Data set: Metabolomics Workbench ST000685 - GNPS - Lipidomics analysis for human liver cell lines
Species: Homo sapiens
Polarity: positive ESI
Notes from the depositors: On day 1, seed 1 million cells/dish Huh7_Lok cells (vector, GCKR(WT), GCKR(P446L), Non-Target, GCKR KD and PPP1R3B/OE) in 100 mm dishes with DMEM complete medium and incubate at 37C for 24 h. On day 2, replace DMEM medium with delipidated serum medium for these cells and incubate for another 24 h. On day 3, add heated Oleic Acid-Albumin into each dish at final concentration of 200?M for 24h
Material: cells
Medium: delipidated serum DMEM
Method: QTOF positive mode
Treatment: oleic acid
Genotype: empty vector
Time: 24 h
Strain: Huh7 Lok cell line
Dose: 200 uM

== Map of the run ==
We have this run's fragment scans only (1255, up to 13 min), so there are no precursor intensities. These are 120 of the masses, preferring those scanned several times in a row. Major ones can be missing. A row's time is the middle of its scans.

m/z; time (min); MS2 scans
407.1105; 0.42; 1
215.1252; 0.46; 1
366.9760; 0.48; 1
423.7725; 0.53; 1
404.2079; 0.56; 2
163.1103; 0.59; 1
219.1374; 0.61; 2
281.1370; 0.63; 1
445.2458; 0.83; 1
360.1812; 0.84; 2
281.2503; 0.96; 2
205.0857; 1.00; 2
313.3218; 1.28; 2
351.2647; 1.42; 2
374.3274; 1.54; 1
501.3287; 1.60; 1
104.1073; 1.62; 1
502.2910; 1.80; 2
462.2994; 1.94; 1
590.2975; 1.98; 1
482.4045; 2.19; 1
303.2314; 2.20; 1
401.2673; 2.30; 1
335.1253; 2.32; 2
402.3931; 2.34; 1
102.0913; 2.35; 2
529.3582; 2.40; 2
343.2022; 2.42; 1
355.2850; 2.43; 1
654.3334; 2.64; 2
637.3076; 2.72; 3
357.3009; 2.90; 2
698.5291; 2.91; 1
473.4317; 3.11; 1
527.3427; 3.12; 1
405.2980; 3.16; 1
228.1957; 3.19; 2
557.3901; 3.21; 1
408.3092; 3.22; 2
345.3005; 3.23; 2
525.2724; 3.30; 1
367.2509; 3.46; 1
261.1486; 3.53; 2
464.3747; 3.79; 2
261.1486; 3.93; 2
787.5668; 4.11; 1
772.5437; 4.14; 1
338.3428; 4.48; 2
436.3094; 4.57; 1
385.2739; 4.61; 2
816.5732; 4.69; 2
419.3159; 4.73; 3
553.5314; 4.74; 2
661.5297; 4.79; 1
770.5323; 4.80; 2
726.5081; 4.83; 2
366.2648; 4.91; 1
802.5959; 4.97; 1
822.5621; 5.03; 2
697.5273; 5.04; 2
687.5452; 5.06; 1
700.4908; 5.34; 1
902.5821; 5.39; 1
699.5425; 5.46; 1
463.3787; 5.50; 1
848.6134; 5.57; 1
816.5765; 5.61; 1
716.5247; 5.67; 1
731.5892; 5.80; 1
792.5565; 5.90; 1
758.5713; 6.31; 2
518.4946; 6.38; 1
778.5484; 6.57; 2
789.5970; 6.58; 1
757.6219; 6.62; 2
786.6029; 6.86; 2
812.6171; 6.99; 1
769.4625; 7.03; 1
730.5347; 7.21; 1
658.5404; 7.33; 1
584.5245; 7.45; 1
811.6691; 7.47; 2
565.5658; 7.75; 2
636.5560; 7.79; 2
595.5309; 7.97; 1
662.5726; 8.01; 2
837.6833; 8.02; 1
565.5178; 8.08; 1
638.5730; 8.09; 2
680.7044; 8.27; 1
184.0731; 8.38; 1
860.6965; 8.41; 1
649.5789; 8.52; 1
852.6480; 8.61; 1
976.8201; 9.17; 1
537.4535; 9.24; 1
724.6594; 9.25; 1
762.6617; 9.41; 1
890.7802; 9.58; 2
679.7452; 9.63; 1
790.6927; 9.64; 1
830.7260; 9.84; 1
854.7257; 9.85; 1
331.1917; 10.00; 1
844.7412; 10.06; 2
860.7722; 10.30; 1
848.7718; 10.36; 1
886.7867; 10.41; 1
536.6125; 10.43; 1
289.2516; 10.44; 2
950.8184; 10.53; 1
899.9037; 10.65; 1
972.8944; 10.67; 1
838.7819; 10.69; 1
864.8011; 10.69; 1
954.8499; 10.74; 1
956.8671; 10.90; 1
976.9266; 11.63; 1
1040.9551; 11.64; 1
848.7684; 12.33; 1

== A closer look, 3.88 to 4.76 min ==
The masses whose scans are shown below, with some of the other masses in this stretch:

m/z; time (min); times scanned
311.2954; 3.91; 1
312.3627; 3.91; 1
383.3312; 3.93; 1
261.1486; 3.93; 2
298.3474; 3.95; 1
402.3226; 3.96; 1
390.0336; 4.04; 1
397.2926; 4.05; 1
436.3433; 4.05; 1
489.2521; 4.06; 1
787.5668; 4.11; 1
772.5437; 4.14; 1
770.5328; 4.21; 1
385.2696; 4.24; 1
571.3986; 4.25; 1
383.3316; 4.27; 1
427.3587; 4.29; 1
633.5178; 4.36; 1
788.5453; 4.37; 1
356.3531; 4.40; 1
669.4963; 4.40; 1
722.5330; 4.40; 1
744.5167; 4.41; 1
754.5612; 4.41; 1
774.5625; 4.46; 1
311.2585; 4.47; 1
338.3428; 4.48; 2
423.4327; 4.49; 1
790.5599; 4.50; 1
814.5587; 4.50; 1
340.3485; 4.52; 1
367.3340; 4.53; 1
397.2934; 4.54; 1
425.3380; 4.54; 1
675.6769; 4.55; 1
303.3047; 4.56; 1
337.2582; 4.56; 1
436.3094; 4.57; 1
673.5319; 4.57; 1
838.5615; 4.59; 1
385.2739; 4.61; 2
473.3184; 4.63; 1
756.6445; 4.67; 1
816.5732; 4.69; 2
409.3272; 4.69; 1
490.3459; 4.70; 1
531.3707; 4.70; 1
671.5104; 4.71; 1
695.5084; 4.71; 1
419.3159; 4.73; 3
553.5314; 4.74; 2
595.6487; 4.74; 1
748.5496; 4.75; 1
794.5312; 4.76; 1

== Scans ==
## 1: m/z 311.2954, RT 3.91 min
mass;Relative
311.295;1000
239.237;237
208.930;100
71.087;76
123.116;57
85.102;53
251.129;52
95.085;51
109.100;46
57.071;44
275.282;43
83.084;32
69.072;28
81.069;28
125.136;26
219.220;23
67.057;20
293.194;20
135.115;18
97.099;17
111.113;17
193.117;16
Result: Tentative composition C20H39O2+. A better scan would help confirm this. (p = 0.69).
Annotated peaks:
311.295 C20H39O2+ precursor
239.237 C16H31O+
123.116 C9H15+
109.100 C8H13+
95.085 C7H11+
85.102 C6H13+
81.069 C6H9+

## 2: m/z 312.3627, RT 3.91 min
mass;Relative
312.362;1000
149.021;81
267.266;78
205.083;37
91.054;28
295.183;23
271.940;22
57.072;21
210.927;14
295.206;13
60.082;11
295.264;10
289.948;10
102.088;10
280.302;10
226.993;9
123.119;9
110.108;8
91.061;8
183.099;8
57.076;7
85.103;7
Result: By mass alone: 91.054 C7H7+, 60.082 C3H10N+. Commonly read as 91.054 (benzyl or tropylium), though other structures fit.

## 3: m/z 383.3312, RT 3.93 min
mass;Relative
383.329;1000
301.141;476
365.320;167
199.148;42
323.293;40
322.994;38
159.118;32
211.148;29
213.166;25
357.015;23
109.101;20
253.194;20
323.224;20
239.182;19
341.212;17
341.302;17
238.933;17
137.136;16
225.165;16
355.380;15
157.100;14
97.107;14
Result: Tentative composition C27H43O+. A better scan would help confirm this.

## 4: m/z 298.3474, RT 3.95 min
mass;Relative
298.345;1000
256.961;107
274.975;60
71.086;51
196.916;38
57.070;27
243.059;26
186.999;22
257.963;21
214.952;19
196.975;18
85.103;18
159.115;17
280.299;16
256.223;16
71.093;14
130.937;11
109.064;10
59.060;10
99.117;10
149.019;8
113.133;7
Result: By mass alone: 113.133 C8H17+, 99.117 C7H15+, 71.086 C5H11+, 59.060 C2H7N2+, 57.070 C4H9+.

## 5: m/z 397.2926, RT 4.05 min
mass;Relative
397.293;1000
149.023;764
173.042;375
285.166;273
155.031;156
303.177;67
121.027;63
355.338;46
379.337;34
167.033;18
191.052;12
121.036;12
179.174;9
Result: Ranked ion formulas (unconfirmed): C21H42NaO5+, score 0.13.

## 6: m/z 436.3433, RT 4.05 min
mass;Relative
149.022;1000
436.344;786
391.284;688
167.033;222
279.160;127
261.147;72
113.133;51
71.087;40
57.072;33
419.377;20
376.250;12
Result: Ion C26H46NO4+, likely [M+NH4]+ of C26H42O4; structure open. (p = 0.94).
Annotated peaks:
436.344 C26H46NO4+ precursor
391.284 C24H39O4+
279.160 C16H23O4+
167.033 C8H7O4+
149.022 C8H5O3+
113.133 C8H17+

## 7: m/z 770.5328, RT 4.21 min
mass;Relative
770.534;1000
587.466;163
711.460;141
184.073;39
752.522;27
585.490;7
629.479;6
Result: Precursor loses H2O to 752.522, C3H9N to 711.460.

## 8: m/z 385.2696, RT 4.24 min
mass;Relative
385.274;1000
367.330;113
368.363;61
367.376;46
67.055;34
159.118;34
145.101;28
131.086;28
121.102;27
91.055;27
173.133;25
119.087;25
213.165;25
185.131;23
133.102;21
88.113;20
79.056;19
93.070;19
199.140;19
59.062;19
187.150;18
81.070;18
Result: By mass alone: 173.133 C13H17+, 159.118 C12H15+, 145.101 C11H13+, 133.102 C10H13+, 131.086 C10H11+, 121.102 C9H13+, 93.070 C7H9+, 91.055 C7H7+, 88.113 C5H14N+, 81.070 C6H9+, 67.055 C5H7+. Commonly read as 91.055 (benzyl or tropylium), though other structures fit.

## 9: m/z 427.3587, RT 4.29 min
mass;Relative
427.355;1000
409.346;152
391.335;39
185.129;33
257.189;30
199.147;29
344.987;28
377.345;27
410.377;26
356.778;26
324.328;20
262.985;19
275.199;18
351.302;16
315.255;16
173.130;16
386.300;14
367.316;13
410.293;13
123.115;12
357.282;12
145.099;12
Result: Ion formula C29H47O2+; adduct and structure open. (p = 0.95).
Chance of each structure for C29H46O2 [M+H]+:
CC(C)=CCCC(C)C1CCC2C3CC=C4C(C)(C)C(=O)CCC4(C)C3CC(O)C12C 0.15
CC(C)=CCCC(C)C1CCC2C3CC=C4C(C)(C)C(O)CCC4(C)C3CC(=O)C12C 0.15
CC(C)=CCCC(C)C1CCC2C3CC=C4C(C)(C)C(O)CCC4(C)C3C(=O)CC12C 0.06
not listed 0.64
Annotated peaks:
427.355 C29H47O2+ precursor
409.346 C29H45O+
391.335 C29H43+
351.302 C26H39+
275.199 C18H27O2+
257.189 C18H25O+
199.147 C15H19+

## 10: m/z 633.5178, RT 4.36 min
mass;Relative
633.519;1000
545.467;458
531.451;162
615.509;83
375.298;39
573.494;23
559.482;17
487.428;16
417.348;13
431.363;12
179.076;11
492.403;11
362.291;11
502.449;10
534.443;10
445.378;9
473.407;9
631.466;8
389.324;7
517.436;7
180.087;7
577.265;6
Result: Ranked ion formulas (unconfirmed): C38H69N2O5+, score 0.21.

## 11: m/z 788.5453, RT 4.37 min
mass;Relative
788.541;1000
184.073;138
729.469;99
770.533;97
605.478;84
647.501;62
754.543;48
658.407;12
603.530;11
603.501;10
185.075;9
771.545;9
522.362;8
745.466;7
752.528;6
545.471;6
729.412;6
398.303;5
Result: Tentatively the lipid PC 34:3;O2 (C42H78NO10P, [M+H]+). (p = 0.68).
Annotated peaks:
788.541 C42H79NO10P+ precursor
770.533 C42H77NO9P+
729.469 C39H70O10P+
658.407 C34H61NO9P+
647.501 C36H72O7P+
605.478 C37H65O6+
184.073 C5H15NO4P+

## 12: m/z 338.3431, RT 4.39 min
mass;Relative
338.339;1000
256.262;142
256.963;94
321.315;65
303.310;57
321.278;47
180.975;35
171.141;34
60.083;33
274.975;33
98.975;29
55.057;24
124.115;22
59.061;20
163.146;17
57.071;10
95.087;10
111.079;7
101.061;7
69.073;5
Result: Tentative composition C22H44NO+.

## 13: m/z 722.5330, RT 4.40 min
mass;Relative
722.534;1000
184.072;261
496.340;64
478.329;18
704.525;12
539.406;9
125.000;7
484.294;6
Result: Tentatively the lipid PC 30:0;O (C38H76NO9P, [M+H]+). (p = 0.71).
Annotated peaks:
722.534 C38H77NO9P+ precursor
704.525 C38H75NO8P+
496.340 C24H51NO7P+
478.329 C24H49NO6P+
184.072 C5H15NO4P+

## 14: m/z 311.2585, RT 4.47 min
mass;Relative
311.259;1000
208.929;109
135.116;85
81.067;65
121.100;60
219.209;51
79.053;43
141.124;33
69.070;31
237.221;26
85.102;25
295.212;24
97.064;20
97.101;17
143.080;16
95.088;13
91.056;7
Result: Ion C19H35O3+, likely [M+H]+ of C19H34O3; structure open.

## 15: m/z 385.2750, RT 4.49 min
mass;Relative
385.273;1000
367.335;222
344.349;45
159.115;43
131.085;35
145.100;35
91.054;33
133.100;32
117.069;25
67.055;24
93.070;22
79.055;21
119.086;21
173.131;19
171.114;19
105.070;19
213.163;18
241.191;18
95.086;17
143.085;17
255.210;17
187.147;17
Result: Tentative composition C25H37O3+. A better scan would help confirm this.

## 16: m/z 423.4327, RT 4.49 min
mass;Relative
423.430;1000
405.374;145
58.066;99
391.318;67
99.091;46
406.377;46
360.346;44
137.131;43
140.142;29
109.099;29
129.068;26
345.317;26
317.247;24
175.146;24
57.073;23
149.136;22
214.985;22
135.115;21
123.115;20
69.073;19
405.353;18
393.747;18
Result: By mass alone: 99.091 C5H11N2+, 58.066 C3H8N+.

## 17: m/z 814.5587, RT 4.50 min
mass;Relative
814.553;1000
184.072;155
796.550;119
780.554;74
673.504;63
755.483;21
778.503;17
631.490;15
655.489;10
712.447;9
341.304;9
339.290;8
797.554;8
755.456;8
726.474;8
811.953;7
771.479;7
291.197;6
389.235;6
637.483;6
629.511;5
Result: Tentative composition C44H81NO10P+. (p = 0.83).
Annotated peaks:
814.553 C44H81NO10P+ precursor
796.550 C44H79NO9P+
755.483 C41H72O10P+
726.474 C39H69NO9P+
631.490 C39H67O6+
341.304 C21H41O3+
339.290 C21H39O3+
184.072 C5H15NO4P+

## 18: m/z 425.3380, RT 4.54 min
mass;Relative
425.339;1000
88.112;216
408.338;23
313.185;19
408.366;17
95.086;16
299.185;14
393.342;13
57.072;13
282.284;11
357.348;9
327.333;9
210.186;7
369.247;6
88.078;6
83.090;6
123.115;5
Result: By mass alone: 95.086 C7H11+, 88.112 C5H14N+. Ranked ion formulas (unconfirmed): C24H45N2O4+, score 0.21.

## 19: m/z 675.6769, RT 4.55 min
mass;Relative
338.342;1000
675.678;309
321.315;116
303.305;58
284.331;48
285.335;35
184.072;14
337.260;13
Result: Ion formula C44H87N2O2+; adduct and structure open. (p = 0.98).
Annotated peaks:
675.678 C44H87N2O2+ precursor
338.342 C22H44NO+
321.315 C22H41O+
303.305 C22H39+
284.331 C19H42N+

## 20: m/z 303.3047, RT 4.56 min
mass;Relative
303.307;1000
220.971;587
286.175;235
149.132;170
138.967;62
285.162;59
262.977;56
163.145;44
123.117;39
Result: Tentative composition C22H39+. A better scan would help confirm this.

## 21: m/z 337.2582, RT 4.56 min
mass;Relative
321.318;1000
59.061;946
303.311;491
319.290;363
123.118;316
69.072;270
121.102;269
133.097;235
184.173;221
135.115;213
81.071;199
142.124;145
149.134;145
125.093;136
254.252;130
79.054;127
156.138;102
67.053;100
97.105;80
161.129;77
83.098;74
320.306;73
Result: By mass alone: 133.097 C5H13N2O2+, 121.102 C9H13+, 79.054 C6H7+, 59.061 C2H7N2+.

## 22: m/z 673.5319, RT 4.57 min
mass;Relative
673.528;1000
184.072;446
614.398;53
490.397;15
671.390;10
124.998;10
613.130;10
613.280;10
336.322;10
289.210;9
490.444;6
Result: Lipid: SM 32:2;O2 (C37H73N2O6P, [M+H]+).
Annotated peaks:
673.528 C37H74N2O6P+ precursor
184.072 C5H15NO4P+

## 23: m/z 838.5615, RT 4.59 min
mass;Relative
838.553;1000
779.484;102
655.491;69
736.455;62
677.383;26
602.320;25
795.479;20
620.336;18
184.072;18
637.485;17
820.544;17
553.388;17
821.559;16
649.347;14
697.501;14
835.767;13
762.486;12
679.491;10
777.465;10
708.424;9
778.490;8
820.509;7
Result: Tentative composition C46H81NO10P+. This spectrum alone may not be enough to confirm it. (p = 0.62).
Annotated peaks:
838.553 C46H81NO10P+ precursor
821.559 C46H80NO9P+•
820.544 C46H79NO9P+
779.484 C43H72O10P+
762.486 C43H71O9P+•
736.455 C40H67NO9P+
708.424 C38H63NO9P+
602.320 C30H51O10P+•
184.072 C5H15NO4P+

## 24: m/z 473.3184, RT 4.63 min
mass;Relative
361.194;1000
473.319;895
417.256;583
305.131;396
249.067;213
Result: Ion C29H46O3P+, likely [M+H]+ of C29H45O3P; structure open. (p = 0.92).
Chance of each structure for C29H45O3P [M+H]+:
CC(C)(C)c1ccc(OP(C)(=O)Oc2ccc(C(C)(C)C)cc2C(C)(C)C)c(C(C)(C)C)c1 0.25
bis(2,4-ditert-butylphenyl) methyl phosphite, COP(Oc1ccc(C(C)(C)C)cc1C(C)(C)C)Oc1ccc(C(C)(C)C)cc1C(C)(C)C 0.14
Cc1cc(C(C)(C)C)c(OP(O)Oc2ccc(C(C)(C)C)cc2C(C)(C)C)c(C(C)(C)C)c1 0.11
not listed 0.50
Annotated peaks:
473.319 C29H46O3P+ precursor
417.256 C25H38O3P+
361.194 C21H30O3P+
305.131 C17H22O3P+
249.067 C13H14O3P+

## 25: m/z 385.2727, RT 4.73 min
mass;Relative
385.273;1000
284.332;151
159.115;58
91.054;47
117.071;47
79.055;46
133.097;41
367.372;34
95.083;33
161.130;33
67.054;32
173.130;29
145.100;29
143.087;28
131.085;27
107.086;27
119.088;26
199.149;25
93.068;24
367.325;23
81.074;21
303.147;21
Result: Tentative composition C25H37O3+. A better scan would help confirm this.

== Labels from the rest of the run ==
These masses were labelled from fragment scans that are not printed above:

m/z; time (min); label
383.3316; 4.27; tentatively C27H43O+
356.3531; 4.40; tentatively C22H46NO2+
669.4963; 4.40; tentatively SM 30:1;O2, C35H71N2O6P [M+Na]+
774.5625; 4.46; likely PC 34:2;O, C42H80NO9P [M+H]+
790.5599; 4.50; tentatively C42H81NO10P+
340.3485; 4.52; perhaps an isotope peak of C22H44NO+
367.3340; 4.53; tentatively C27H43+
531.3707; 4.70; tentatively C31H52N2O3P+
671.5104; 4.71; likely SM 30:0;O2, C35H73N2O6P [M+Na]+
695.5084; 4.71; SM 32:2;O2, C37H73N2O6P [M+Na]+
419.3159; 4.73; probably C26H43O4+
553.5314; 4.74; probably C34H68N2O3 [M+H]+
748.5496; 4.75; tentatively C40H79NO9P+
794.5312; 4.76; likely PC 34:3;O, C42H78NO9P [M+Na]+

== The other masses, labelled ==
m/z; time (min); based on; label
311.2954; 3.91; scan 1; tentatively C20H39O2+
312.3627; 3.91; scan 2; unassigned
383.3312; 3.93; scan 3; tentatively C27H43O+
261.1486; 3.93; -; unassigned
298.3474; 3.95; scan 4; unassigned
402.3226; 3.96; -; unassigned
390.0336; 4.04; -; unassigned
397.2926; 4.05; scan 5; unassigned
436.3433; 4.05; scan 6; probably C26H42O4 [M+NH4]+
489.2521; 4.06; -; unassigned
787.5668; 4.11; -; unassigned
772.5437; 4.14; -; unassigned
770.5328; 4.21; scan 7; unassigned
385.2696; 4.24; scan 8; unassigned
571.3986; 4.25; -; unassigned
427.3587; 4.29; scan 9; C29H47O2+
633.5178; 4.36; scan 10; unassigned
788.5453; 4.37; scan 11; tentatively PC 34:3;O2, C42H78NO10P [M+H]+
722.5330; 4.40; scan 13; tentatively PC 30:0;O, C38H76NO9P [M+H]+
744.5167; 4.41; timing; probably [M+Na]+ of the molecule that gives 722.5330 (tentatively PC 30:0;O)
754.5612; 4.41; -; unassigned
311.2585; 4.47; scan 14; probably C19H34O3 [M+H]+
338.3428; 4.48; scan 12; tentatively C22H44NO+
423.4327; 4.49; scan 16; unassigned
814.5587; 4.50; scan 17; tentatively C44H81NO10P+
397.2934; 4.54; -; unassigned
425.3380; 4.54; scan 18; unassigned
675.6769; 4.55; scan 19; C44H87N2O2+
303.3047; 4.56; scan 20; tentatively C22H39+
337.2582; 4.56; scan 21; unassigned
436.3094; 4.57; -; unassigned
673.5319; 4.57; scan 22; SM 32:2;O2, C37H73N2O6P [M+H]+
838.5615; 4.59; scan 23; tentatively C46H81NO10P+
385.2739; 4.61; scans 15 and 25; tentatively C25H37O3+
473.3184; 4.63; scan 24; probably C29H45O3P [M+H]+
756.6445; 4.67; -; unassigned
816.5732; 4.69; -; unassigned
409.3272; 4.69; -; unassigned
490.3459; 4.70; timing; probably [M+NH4]+ of the molecule that gives 473.3184 (C29H45O3P)
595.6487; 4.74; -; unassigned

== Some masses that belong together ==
- At 4.40 min, 2 masses probably come from one molecule, tentatively PC 30:0;O (C38H76NO9P): 722.5330 [M+H]+ and 744.5167 [M+Na]+.
- At 4.63 min, 2 masses probably come from one molecule, C29H45O3P: 473.3184 [M+H]+ and 490.3459 [M+NH4]+.